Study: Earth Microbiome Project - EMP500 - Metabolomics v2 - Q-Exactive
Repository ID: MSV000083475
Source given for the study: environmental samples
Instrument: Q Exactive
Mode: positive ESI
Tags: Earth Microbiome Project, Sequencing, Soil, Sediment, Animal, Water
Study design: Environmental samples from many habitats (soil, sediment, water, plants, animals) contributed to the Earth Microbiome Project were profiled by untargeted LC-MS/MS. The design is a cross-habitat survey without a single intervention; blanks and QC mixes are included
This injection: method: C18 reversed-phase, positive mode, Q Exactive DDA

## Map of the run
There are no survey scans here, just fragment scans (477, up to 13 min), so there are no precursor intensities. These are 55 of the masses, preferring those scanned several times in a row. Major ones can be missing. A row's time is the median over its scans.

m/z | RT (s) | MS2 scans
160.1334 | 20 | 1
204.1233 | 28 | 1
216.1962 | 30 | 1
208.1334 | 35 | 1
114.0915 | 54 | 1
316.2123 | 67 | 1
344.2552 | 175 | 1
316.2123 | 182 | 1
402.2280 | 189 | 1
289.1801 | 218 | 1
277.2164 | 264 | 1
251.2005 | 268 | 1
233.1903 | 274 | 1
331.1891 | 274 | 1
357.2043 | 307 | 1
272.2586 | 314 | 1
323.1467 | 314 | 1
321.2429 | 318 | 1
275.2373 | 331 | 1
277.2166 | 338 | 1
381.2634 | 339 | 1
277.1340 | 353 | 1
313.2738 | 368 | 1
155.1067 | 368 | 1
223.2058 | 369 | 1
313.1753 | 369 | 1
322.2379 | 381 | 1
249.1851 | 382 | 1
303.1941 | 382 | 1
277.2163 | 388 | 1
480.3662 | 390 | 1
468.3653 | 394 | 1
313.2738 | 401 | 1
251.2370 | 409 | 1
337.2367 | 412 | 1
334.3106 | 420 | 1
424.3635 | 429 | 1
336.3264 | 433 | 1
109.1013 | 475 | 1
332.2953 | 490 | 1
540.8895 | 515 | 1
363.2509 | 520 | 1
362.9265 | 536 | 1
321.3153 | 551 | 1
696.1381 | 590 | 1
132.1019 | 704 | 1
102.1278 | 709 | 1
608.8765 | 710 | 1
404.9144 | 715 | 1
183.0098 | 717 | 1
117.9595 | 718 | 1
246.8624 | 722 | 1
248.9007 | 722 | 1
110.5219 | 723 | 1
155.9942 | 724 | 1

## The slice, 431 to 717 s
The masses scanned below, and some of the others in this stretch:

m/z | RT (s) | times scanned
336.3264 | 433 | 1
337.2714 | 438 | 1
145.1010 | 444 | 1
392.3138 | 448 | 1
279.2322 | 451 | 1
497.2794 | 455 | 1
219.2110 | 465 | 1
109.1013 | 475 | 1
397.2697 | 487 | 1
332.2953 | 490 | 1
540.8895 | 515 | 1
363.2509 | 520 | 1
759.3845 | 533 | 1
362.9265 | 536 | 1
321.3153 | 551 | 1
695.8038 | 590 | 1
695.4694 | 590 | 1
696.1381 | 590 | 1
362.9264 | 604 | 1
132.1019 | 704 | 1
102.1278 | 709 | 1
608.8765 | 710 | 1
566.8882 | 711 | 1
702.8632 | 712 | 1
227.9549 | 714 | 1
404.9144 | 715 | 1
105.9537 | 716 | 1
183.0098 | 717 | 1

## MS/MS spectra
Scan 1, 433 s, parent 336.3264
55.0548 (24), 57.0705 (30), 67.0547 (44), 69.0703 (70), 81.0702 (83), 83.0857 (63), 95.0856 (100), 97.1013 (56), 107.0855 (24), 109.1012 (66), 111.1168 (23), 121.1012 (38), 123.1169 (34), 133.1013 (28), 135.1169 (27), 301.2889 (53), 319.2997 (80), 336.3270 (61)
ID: Tentatively the lipid FA 22:2 amide (C22H41NO, [M+H]+). (p = 0.92).
Assigned peaks: m/z 55.0548 C4H7+ | m/z 57.0705 C4H9+ | m/z 67.0547 C5H7+ | m/z 69.0703 C5H9+ | m/z 81.0702 C6H9+ | m/z 83.0857 C6H11+ | m/z 95.0856 C7H11+ | m/z 97.1013 C7H13+ | m/z 107.0855 C8H11+ | m/z 109.1012 C8H13+ | m/z 111.1168 C8H15+ | m/z 121.1012 C9H13+ | m/z 123.1169 C9H15+ | m/z 133.1013 C10H13+ | m/z 135.1169 C10H15+ | m/z 301.2889 C22H37+ loss of H2O + NH3 | m/z 319.2997 C22H39O+ loss of NH3 | m/z 336.3270 C22H42NO+ precursor

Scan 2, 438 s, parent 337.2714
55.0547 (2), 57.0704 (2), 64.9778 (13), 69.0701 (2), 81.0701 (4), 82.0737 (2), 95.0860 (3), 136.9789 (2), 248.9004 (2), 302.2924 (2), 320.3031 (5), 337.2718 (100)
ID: Best ion formula, uncertain: C19H38NaO3+. This ion alone may not settle the call.

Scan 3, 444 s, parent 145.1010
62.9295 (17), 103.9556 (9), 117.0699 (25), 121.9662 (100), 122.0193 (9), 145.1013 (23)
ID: Ion formula C11H13+; adduct and structure open. This scan alone may not settle the call. Some main peaks are unassigned, so the spectrum may be mixed.

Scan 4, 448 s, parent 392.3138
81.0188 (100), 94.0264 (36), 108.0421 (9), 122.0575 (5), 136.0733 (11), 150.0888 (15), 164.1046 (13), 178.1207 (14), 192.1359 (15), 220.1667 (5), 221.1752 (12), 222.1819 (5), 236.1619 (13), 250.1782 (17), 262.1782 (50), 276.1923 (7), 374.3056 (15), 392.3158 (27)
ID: Best ion formula, uncertain: C22H43NNaO3+. (p = 0.66).
Assigned peaks: m/z 94.0264 C3H5NNaO+ | m/z 108.0421 C4H7NNaO+ | m/z 122.0575 C5H9NNaO+ | m/z 136.0733 C6H11NNaO+ | m/z 150.0888 C7H13NNaO+ | m/z 164.1046 C8H15NNaO+ | m/z 178.1207 C9H17NNaO+ | m/z 192.1359 C10H19NNaO+ | m/z 220.1667 C12H23NNaO+ | m/z 236.1619 C12H23NNaO2+ | m/z 250.1782 C13H25NNaO2+ | m/z 262.1782 C14H25NNaO2+ | m/z 392.3158 C22H43NNaO3+ precursor

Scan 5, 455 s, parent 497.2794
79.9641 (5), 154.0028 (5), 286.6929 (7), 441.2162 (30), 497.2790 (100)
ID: [M+Na]+ of C28H43O4P; best candidate, uncertain: bis(2,4-ditert-butylphenyl) hydrogen phosphate, CC(C)(C)c1ccc(OP(=O)(O)Oc2ccc(C(C)(C)C)cc2C(C)(C)C)c(C(C)(C)C)c1. (p = 0.54). Likely class: Organic phosphoric acids and derivatives. This ion alone may not settle the call.
Assigned peaks: m/z 441.2162 C24H35NaO4P+ loss of C4H8 | m/z 497.2790 C28H43NaO4P+ precursor

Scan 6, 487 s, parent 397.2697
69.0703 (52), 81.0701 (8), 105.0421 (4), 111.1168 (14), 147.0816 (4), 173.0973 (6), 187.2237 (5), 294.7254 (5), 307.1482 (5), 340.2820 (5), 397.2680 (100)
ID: By mass alone: 111.1168 C8H15+, 81.0701 C6H9+, 69.0703 C5H9+. Ranked ion formulas (unconfirmed): C21H37N2O5+ 0.13. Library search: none.

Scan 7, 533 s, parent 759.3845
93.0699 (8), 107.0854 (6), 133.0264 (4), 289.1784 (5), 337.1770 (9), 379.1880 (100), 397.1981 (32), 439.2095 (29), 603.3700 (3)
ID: By mass alone: 107.0854 C8H11+, 93.0699 C7H9+. No formula scored well. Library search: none.

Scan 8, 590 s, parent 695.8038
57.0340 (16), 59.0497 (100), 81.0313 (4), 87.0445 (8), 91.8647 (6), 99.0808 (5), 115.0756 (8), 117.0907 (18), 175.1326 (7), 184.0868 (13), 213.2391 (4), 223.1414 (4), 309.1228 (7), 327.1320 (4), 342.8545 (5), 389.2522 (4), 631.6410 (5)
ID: By mass alone: 117.0907 C6H13O2+, 115.0756 C6H11O2+, 87.0445 C4H7O2+, 59.0497 C3H7O+, 57.0340 C3H5O+. No formula scored well. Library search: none.

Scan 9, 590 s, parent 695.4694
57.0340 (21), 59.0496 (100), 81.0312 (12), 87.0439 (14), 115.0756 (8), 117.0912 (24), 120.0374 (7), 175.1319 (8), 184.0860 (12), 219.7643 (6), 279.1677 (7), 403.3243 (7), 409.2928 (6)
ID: By mass alone: 117.0912 C6H13O2+, 115.0756 C6H11O2+, 87.0439 C4H7O2+, 59.0496 C3H7O+, 57.0340 C3H5O+. No formula scored well. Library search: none.

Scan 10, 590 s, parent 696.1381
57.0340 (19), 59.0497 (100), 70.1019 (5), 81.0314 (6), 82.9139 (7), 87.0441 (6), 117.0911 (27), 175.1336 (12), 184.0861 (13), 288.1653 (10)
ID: By mass alone: 117.0911 C6H13O2+, 87.0441 C4H7O2+, 59.0497 C3H7O+, 57.0340 C3H5O+. No formula scored well. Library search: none.

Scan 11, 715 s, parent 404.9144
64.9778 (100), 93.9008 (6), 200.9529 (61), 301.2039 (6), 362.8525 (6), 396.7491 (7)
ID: Reads as inorganic or metal-containing ion. (p = 0.65)

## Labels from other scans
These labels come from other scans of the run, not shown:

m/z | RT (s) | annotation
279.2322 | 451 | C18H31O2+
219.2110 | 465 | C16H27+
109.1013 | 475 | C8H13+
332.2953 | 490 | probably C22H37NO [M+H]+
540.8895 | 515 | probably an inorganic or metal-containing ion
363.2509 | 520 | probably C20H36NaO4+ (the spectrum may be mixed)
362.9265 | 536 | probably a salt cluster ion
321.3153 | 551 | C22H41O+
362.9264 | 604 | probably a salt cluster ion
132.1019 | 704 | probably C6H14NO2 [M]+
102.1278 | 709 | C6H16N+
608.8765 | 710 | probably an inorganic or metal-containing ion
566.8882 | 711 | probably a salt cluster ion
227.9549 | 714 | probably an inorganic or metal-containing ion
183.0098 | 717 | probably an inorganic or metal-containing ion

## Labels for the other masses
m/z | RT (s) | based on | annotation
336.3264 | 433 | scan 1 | tentatively FA 22:2 amide, C22H41NO [M+H]+, usually a lab contaminant
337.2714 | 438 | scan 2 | tentatively C19H38NaO3+
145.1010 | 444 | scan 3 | probably C11H13+ (the spectrum may be mixed)
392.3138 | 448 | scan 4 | tentatively C22H43NNaO3+
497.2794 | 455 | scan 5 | tentatively bis(2,4-ditert-butylphenyl) hydrogen phosphate, C28H43O4P [M+Na]+, usually a lab contaminant
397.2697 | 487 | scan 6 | no label
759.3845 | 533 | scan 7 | no label
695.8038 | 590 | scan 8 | no label
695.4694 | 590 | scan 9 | no label
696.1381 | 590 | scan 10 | no label
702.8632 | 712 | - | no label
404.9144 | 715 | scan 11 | probably an inorganic or metal-containing ion
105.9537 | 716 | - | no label